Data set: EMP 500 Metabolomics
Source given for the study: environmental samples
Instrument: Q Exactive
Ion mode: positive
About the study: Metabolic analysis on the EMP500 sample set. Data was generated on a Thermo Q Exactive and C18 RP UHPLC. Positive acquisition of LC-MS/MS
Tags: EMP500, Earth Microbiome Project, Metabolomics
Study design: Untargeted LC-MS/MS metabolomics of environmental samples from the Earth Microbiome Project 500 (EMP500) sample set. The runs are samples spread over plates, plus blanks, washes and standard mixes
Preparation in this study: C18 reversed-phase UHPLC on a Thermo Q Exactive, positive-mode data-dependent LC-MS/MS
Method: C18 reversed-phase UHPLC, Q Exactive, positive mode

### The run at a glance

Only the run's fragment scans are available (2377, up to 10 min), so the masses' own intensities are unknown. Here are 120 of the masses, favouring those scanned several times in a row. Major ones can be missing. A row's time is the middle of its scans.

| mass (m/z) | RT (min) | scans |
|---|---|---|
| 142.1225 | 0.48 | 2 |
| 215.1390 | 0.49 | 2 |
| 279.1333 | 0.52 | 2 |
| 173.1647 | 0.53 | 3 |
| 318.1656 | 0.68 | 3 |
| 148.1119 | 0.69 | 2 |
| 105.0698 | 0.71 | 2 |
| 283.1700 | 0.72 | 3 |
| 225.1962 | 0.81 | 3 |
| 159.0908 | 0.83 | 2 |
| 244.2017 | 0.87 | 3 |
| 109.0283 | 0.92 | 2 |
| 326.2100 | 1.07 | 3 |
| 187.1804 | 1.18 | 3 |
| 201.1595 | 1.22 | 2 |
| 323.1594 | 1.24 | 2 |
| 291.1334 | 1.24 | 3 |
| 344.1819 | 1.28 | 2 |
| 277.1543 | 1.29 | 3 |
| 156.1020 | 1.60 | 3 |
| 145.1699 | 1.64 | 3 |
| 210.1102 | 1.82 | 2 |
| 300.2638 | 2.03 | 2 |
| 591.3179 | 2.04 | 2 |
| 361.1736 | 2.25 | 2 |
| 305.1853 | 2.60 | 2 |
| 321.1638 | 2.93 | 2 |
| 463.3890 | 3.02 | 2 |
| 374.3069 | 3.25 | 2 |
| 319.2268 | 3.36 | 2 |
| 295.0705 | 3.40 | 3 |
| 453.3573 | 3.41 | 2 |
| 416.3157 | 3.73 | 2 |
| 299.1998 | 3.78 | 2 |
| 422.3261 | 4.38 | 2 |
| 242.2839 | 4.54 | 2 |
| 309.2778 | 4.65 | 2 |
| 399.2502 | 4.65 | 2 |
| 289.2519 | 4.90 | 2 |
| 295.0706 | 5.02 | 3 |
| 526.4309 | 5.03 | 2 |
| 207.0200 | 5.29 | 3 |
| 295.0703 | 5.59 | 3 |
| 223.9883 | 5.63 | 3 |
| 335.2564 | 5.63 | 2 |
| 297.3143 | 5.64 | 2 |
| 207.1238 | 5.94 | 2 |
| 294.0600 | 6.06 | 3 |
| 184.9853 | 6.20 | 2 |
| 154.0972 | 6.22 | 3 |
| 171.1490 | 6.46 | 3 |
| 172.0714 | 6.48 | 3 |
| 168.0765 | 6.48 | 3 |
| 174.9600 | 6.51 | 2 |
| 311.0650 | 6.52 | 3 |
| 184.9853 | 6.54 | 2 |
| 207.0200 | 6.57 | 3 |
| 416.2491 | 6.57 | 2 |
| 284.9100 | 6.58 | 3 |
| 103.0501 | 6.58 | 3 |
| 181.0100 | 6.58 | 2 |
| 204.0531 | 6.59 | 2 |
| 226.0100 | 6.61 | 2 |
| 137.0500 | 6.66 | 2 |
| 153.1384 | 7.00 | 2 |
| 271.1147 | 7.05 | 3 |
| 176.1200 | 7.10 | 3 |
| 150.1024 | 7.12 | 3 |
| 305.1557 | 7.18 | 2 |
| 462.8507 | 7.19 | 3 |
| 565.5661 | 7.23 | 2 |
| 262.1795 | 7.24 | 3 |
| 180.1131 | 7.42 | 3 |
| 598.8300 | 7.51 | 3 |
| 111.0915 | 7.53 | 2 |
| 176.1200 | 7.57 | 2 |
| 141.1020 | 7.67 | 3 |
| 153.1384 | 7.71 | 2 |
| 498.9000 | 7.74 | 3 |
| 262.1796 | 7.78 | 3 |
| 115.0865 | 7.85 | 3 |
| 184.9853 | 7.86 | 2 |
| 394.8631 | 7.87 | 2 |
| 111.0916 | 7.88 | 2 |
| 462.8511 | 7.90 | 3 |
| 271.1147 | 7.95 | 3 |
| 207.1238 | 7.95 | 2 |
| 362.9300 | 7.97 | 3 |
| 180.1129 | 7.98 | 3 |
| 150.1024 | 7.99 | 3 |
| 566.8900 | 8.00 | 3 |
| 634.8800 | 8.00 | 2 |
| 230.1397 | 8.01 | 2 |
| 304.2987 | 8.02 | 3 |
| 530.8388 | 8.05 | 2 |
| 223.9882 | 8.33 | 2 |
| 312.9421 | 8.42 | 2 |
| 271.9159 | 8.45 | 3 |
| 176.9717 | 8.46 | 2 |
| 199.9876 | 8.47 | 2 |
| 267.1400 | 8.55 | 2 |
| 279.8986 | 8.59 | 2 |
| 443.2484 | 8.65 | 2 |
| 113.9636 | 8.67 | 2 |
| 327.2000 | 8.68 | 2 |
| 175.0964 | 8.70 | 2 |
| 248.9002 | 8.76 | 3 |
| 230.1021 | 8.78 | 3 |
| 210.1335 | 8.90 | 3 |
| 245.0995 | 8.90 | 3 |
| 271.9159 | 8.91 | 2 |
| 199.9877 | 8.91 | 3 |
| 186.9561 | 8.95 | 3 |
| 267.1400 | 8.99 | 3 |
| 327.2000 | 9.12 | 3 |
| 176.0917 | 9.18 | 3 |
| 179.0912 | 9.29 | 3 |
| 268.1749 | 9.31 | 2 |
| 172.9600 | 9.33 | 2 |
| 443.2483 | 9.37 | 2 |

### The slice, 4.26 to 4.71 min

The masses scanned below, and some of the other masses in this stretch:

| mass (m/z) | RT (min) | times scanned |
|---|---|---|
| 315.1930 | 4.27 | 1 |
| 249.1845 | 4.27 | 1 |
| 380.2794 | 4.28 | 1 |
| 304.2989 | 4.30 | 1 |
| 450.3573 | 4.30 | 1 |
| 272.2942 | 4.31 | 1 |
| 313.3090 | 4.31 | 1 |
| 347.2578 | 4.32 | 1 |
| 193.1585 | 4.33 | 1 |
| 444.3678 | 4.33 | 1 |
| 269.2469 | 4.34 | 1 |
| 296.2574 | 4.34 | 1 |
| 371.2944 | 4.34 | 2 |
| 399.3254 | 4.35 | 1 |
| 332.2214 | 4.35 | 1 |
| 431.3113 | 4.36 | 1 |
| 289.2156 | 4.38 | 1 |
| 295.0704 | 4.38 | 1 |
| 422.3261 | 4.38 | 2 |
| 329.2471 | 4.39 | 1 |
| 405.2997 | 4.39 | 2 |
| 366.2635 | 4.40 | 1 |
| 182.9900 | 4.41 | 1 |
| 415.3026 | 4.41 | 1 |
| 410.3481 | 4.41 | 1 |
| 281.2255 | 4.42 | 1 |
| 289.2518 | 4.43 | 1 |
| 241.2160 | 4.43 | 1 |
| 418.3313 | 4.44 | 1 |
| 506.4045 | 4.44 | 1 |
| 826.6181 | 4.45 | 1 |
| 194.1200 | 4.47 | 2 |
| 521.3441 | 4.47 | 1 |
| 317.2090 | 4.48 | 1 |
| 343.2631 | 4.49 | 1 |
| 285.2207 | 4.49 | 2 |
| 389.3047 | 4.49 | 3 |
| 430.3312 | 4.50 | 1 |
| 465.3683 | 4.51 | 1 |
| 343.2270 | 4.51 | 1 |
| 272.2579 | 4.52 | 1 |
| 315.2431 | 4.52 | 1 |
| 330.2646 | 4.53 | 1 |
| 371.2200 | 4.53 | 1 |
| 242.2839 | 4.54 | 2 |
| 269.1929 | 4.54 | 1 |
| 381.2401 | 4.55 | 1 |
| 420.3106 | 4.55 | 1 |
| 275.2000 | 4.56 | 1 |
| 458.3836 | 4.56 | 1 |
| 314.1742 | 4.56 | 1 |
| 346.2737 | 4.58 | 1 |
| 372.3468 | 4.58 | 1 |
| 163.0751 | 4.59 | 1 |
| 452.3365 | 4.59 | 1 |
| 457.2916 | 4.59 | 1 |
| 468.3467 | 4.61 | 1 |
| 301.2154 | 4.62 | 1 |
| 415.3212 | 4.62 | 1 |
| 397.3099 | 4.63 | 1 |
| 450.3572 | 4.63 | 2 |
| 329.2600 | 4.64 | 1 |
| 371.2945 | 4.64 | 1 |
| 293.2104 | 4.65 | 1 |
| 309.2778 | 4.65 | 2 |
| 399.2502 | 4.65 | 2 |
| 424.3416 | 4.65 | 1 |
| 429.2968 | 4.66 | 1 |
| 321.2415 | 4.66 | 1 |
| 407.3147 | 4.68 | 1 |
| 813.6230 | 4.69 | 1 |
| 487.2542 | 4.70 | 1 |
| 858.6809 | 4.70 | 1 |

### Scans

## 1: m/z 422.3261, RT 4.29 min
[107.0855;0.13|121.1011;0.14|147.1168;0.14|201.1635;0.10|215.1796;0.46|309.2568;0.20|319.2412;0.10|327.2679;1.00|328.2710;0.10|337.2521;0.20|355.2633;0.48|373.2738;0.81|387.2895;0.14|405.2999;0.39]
Composition C25H44NO4+; not identified further.

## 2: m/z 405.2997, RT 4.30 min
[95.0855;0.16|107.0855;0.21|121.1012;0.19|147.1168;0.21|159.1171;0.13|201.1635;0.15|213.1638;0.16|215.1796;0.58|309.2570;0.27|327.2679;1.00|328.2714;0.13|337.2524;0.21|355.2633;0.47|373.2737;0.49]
Tentative: methyl (3alpha)-3-hydroxy-12-oxocholan-24-oate (C25H40O4, [M+H]+), COC(=O)CCC(C)C1CCC2C3CCC4CC(O)CCC4(C)C3CC(=O)C12C, or a close isomer.

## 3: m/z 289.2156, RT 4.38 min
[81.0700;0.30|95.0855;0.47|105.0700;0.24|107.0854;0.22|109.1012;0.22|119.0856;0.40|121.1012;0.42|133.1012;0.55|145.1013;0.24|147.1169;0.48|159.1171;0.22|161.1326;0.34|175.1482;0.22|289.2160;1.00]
Composition C19H29O2+; not identified further.

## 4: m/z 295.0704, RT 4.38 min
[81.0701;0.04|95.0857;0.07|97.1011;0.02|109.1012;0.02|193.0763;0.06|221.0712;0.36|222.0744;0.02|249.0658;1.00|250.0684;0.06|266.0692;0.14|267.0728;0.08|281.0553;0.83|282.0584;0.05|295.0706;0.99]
Composition C16H11N2O4+; not identified further.

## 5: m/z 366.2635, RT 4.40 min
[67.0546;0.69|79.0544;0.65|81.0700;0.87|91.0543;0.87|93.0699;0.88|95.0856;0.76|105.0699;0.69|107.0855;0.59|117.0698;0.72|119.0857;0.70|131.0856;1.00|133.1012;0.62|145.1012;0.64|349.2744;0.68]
Likely formula C21H32O4 ([M+NH4]+, ion C21H36NO4+).

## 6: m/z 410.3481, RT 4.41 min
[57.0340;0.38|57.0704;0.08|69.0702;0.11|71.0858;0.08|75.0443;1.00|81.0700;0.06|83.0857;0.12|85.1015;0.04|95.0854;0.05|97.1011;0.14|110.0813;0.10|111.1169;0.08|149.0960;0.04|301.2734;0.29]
Tentatively 3-[2-[2-(2-dodecoxyethoxy)ethoxy]ethoxy]propane-1,2-diol, CCCCCCCCCCCCOCCOCCOCCOCC(O)CO or a related isomer (C21H44O6, [M+NH4]+).

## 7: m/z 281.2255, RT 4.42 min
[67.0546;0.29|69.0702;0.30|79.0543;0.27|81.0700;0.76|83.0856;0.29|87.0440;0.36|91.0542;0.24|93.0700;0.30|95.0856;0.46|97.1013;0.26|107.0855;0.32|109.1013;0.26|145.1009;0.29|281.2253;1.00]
Best ion formula, uncertain: C21H29+.

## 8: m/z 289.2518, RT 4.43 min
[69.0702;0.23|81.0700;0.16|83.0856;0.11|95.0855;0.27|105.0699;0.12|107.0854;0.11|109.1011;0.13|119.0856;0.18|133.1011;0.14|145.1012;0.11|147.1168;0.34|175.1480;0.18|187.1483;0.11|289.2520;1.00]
Composition C20H33O+; not identified further.

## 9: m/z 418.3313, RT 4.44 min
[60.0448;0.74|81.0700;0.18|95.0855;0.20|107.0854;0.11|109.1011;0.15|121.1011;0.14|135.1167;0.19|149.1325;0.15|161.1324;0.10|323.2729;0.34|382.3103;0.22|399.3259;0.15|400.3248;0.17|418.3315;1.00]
Level 3: related to the [M+H]+ ion of Lithocholyl Ethanolamine, CC(CCC(=O)NCCO)C1CCC2C3CCC4CC(O)CCC4(C)C3CCC12C, with -H2 (-2.0157 Da). (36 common, 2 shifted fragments) Ion C26H44NO3+, neutral C26H43NO3. Likely change: two fewer hydrogens (one more ring or double bond). The formula is firmer than the structure.

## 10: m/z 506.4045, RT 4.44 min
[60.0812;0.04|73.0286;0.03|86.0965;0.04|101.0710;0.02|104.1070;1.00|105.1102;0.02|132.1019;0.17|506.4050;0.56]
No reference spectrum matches. Tentative formulas, best first: C27H56NO7+, score 0.89. Low-mass fragments fit 132.1019 C6H14NO2+, 104.1070 C5H14NO+.

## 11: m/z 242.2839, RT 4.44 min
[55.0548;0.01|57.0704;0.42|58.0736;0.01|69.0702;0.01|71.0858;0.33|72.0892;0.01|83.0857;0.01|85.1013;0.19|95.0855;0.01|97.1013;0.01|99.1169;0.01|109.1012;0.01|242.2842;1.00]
Composition C16H36N+; not identified further.

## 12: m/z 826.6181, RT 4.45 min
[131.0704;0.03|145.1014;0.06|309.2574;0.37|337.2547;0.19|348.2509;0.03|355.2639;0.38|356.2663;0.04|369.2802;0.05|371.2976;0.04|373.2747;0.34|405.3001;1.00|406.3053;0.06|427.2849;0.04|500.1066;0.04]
Appears at about the same time as scan 2, and together they fit one molecule, C25H40O4, as [M+H]+ there and [2M+NH4]+ here. The ion is then C50H84NO8+.

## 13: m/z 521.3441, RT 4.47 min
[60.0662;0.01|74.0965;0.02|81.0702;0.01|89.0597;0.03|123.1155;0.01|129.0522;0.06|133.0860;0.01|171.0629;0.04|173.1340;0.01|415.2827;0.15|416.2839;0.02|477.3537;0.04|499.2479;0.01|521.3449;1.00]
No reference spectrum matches. Formula: undetermined. Mass differences fit CO2 to 477.3537. Low-mass fragments fit 133.0860 C6H13O3+, 89.0597 C4H9O2+, 74.0965 C4H12N+.

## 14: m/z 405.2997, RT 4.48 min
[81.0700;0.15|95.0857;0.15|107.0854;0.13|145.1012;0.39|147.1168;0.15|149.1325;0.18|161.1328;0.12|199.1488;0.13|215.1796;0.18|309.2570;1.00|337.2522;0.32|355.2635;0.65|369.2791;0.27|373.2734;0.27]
Putatively methyl (3alpha)-3-hydroxy-12-oxocholan-24-oate (C25H40O4, [M+H]+): COC(=O)CCC(C)C1CCC2C3CCC4CC(O)CCC4(C)C3CC(=O)C12C

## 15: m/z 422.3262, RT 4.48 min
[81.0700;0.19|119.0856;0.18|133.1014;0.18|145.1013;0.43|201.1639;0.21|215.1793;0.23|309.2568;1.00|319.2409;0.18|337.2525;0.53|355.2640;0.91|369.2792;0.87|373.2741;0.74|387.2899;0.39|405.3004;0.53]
Elutes with scan 14, and together they fit one molecule, C25H40O4, as [M+H]+ there and [M+NH4]+ here. The ion is then C25H44NO4+.

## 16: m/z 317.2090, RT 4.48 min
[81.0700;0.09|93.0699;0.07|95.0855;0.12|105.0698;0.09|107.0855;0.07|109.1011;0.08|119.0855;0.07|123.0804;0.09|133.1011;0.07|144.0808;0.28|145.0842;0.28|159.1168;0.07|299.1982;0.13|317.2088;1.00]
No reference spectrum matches. Formula: undetermined. Mass differences fit H2O to 299.1982. Low-mass fragments fit 123.0804 C8H11O+, 109.1011 C8H13+, 105.0698 C8H9+, 95.0855 C7H11+, 81.0700 C6H9+.

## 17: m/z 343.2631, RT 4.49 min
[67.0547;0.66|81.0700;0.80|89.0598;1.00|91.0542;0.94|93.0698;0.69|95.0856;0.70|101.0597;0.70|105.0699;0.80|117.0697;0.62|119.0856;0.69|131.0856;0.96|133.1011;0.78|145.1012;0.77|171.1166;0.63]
A weak lead: FA 22:6 methyl ester, C23H34O2, [M+H]+.

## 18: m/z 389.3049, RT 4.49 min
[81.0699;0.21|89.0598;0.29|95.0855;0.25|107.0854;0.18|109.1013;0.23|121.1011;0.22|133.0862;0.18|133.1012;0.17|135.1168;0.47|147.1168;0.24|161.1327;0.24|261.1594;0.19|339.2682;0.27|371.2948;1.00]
Composition C25H41O3+; not identified further. Likely class: Steroids and steroid derivatives.
Ranked candidates for C25H42O4 [M+H-H2O]+:
Methyl Deoxycholate, COC(=O)CCC(C)C1CCC2C3CCC4CC(O)CCC4(C)C3CC(O)C12C, p=0.23
COC1CCC2(C)C(CCC3C2CC(O)C2(C)C(C(C)CCC(=O)O)CCC32)C1, p=0.03
other, p=0.74

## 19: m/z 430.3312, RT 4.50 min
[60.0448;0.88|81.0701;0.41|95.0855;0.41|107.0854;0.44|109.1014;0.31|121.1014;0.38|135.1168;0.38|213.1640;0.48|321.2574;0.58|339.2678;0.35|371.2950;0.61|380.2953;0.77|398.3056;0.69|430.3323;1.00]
Composition C27H44NO3+; not identified further.

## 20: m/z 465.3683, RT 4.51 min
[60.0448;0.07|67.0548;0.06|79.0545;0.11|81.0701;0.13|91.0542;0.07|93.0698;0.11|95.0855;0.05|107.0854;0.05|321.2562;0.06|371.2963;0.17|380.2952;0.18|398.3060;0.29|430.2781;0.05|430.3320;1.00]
Best ion formula, uncertain: C27H49N2O4+.

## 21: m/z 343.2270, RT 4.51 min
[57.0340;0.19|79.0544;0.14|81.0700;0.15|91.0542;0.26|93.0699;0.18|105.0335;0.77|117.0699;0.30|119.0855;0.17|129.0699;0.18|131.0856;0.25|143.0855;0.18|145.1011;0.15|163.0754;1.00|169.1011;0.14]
Composition C22H31O3+; not identified further.
Ranked candidates:
Iloprost, CC#CCC(C)C(O)C=CC1C(O)CC2CC(=CCCCC(=O)O)CC21 as [M+H-H2O]+, p=0.27
CCC1OC1CC=CCC=CCC=CCC=CC=CC1CCC(=O)O1 as [M+H]+, p=0.05
other, p=0.68

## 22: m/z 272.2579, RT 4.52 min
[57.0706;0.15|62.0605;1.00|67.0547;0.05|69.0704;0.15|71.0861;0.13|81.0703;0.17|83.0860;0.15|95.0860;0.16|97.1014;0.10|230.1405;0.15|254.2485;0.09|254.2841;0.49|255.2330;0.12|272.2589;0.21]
Fragments are those of a N-acylethanolamine. Mass fits NAE 14:0, C16H33NO2, as [M+H]+. The spectrum gives chain length, not branching or attachment site.

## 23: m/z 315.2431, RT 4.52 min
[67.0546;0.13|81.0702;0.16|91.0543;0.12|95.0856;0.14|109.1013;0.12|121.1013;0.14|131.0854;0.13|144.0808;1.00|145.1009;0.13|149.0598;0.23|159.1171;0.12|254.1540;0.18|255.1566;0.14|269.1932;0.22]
C20H31N2O+ fits the precursor's mass; [M+H]+ of C20H30N2O. Structure not assigned.

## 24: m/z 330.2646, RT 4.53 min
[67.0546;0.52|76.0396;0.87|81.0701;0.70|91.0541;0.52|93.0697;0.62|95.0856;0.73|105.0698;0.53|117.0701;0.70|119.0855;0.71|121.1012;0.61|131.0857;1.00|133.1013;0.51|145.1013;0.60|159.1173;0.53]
Likely formula C18H35NO4 ([M+H]+, ion C18H36NO4+).

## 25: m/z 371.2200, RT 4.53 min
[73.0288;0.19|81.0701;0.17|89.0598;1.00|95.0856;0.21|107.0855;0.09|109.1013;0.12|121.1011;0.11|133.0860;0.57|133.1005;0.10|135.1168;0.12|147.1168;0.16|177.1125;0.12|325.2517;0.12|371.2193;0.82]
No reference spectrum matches. Formula: undetermined. Low-mass fragments fit 133.0860 C6H13O3+, 95.0856 C7H11+, 89.0598 C4H9O2+, 81.0701 C6H9+, 73.0288 C3H5O2+.

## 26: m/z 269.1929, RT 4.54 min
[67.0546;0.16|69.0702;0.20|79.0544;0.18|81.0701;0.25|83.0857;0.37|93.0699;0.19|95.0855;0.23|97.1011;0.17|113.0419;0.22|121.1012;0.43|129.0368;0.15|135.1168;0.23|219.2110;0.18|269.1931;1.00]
Best ion formula, uncertain: C16H29OS+.

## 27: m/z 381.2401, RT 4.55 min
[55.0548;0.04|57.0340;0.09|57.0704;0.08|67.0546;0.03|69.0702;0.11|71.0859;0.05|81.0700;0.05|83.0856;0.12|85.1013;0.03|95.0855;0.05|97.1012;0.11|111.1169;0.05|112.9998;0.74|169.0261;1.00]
Best ion formula, uncertain: C18H38O6P+. Another ion of the same compound would help confirm this.

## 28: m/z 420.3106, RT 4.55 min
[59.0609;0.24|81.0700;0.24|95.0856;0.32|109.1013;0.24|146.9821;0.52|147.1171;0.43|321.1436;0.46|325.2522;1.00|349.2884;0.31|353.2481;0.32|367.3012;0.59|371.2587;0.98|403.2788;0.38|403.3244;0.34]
Composition C25H42NO4+; not identified further.

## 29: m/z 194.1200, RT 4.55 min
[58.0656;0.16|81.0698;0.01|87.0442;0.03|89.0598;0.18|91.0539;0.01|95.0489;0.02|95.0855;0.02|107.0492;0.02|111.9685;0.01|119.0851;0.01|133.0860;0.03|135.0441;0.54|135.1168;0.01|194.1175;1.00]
Likely formula C11H15NO2 ([M+H]+, ion C11H16NO2+).
Ranked candidates for C11H15NO2 [M+H]+:
Butyl 4-aminobenzoate, CCCCOC(=O)c1ccc(N)cc1, p=0.20
pentyl pyridine-4-carboxylate, CCCCCOC(=O)c1ccncc1, p=0.04
other, p=0.76

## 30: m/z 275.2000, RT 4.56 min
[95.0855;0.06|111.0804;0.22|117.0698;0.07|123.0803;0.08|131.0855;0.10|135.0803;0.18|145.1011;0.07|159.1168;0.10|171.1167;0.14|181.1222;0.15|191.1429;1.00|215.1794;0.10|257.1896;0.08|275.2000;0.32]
Composition C18H27O2+; not identified further.

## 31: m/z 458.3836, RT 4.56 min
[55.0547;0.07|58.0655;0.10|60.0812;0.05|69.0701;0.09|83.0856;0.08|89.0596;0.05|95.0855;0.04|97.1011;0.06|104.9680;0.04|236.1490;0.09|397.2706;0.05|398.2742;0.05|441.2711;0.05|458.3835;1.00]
Composition C26H52NO5+; not identified further.

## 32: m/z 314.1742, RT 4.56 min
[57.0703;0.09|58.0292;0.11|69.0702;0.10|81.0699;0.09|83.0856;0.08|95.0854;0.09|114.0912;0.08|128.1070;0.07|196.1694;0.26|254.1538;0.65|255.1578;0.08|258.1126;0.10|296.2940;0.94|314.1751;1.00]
Best ion formula, uncertain: C19H24NO3+. A better scan would help confirm this.

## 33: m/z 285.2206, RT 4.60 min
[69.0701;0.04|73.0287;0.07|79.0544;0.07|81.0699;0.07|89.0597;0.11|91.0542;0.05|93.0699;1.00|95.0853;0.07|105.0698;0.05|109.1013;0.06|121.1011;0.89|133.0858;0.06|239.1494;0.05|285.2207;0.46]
Composition C20H29O+; not identified further.

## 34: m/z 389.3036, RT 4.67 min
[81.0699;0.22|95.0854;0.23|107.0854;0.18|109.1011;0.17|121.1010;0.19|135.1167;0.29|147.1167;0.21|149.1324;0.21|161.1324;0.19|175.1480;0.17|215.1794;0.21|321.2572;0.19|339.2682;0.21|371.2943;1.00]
Composition C25H41O3+; not identified further.
Ranked candidates for C25H42O4 [M+H-H2O]+:
Methyl Deoxycholate, COC(=O)CCC(C)C1CCC2C3CCC4CC(O)CCC4(C)C3CC(O)C12C, p=0.23
COC1CCC2(C)C(CCC3C2CC(O)C2(C)C(C(C)CCC(=O)O)CCC32)C1, p=0.03
other, p=0.74

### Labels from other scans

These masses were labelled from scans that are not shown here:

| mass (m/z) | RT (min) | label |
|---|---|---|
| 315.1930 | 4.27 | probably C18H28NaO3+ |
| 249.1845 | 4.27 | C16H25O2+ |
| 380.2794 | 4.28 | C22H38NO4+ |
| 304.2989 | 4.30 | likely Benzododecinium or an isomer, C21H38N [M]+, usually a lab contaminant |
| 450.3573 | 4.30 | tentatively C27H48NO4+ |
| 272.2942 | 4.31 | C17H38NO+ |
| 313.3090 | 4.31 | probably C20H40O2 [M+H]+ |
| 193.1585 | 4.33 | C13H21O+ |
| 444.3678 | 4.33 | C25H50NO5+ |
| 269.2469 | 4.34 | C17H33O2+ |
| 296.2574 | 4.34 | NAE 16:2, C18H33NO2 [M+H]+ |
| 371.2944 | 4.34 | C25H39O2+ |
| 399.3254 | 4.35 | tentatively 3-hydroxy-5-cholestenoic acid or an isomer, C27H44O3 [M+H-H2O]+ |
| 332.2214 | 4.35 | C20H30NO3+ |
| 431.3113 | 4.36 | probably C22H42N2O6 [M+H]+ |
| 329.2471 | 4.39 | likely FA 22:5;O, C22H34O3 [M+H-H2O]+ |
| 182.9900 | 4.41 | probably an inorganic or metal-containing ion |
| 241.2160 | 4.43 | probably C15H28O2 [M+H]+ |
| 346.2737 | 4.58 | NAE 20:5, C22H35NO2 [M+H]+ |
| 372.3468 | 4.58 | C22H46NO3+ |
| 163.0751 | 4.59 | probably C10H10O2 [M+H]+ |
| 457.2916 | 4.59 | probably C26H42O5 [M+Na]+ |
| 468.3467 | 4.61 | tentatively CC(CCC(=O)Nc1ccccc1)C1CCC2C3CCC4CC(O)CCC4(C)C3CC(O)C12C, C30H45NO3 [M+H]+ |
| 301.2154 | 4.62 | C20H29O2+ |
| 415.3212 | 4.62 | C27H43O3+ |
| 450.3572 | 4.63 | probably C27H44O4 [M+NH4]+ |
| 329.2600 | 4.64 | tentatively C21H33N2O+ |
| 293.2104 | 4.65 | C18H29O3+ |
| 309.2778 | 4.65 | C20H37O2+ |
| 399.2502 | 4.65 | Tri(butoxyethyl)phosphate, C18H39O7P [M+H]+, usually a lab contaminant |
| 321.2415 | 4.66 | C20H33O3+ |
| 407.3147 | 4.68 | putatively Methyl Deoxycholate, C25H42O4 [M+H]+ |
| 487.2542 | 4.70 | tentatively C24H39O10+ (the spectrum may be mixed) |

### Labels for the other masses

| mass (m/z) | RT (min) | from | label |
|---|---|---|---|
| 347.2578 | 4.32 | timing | probably [M+H]+ of the molecule that gives 329.2471 (likely FA 22:5;O) |
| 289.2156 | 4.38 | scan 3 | C19H29O2+ |
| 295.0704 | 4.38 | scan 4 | C16H11N2O4+ |
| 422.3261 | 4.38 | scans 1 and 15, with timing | probably [M+NH4]+ of the molecule that gives 405.2997 (C25H40O4) |
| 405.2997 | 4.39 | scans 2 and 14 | putatively methyl (3alpha)-3-hydroxy-12-oxocholan-24-oate, C25H40O4 [M+H]+ |
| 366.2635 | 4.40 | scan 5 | probably C21H32O4 [M+NH4]+ |
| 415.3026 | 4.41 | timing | probably [M+Na]+ of the molecule that gives 410.3481 (C21H44O6), usually a lab contaminant |
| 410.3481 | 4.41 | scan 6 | tentatively 3-[2-[2-(2-dodecoxyethoxy)ethoxy]ethoxy]propane-1,2-diol or an isomer, C21H44O6 [M+NH4]+, usually a lab contaminant |
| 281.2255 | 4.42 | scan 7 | tentatively C21H29+ |
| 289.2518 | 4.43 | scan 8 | C20H33O+ |
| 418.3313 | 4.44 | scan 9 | probably C26H43NO3 [M+H]+ |
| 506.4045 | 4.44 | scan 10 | not assigned |
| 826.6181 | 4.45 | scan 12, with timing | probably [2M+NH4]+ of the molecule that gives 405.2997 (C25H40O4) |
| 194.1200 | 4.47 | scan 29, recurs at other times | probably C11H15NO2 [M+H]+ (perhaps background, or a peak's tail) |
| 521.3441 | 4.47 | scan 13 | not assigned |
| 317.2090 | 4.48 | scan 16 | not assigned |
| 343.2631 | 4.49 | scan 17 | tentatively FA 22:6 methyl ester, C23H34O2 [M+H]+ |
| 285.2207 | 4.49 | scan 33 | C20H29O+ |
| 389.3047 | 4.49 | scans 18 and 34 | C25H41O3+ |
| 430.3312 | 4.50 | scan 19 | C27H44NO3+ |
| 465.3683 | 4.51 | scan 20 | tentatively C27H49N2O4+ |
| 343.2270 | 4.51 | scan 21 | C22H31O3+ |
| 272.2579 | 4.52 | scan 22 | NAE 14:0, C16H33NO2 [M+H]+ |
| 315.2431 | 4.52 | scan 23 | probably C20H30N2O [M+H]+ |
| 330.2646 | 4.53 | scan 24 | probably C18H35NO4 [M+H]+ |
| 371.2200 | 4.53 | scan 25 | not assigned |
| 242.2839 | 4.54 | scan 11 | C16H36N+ |
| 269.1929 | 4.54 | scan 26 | tentatively C16H29OS+ |
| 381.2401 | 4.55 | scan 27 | tentatively C18H38O6P+ |
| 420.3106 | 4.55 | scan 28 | C25H42NO4+ |
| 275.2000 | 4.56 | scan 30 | C18H27O2+ |
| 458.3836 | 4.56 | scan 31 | C26H52NO5+ |
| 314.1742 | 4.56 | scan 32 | tentatively C19H24NO3+ |
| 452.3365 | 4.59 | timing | probably [M+NH4]+ of the molecule that gives 457.2916 (C26H42O5) |
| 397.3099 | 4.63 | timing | probably [M+H-2H2O]+ of the molecule that gives 450.3572 (C27H44O4) |
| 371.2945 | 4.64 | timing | probably [M+H-2H2O]+ of the molecule that gives 407.3147 (putatively Methyl Deoxycholate) |
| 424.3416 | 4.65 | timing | probably [M+NH4]+ of the molecule that gives 407.3147 (putatively Methyl Deoxycholate) |
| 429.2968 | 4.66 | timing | probably [M+Na]+ of the molecule that gives 407.3147 (putatively Methyl Deoxycholate) |
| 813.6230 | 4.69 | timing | probably [2M+H]+ of the molecule that gives 407.3147 (putatively Methyl Deoxycholate) |
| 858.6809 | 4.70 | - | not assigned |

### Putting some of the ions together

- At 4.39 min, 2 masses probably come from one molecule, likely FA 22:5;O (C22H34O3): 329.2471 [M+H-H2O]+ and 347.2578 [M+H]+.
- At 4.39 min, 3 masses probably come from one molecule, putatively methyl (3alpha)-3-hydroxy-12-oxocholan-24-oate (C25H40O4): 405.2997 [M+H]+, 422.3261 [M+NH4]+ and 826.6181 [2M+NH4]+.
- At 4.41 min, 2 masses probably come from one molecule, tentatively 3-[2-[2-(2-dodecoxyethoxy)ethoxy]ethoxy]propane-1,2-diol or an isomer (C21H44O6), usually a lab contaminant: 410.3481 [M+NH4]+ and 415.3026 [M+Na]+.
- At 4.59 min, 2 masses probably come from one molecule, C26H42O5: 457.2916 [M+Na]+ and 452.3365 [M+NH4]+.
- At 4.63 min, 2 masses probably come from one molecule, C27H44O4: 450.3572 [M+NH4]+ and 397.3099 [M+H-2H2O]+.
- At 4.68 min, 5 masses probably come from one molecule, putatively Methyl Deoxycholate (C25H42O4): 407.3147 [M+H]+, 429.2968 [M+Na]+, 424.3416 [M+NH4]+, 371.2945 [M+H-2H2O]+ and 813.6230 [2M+H]+.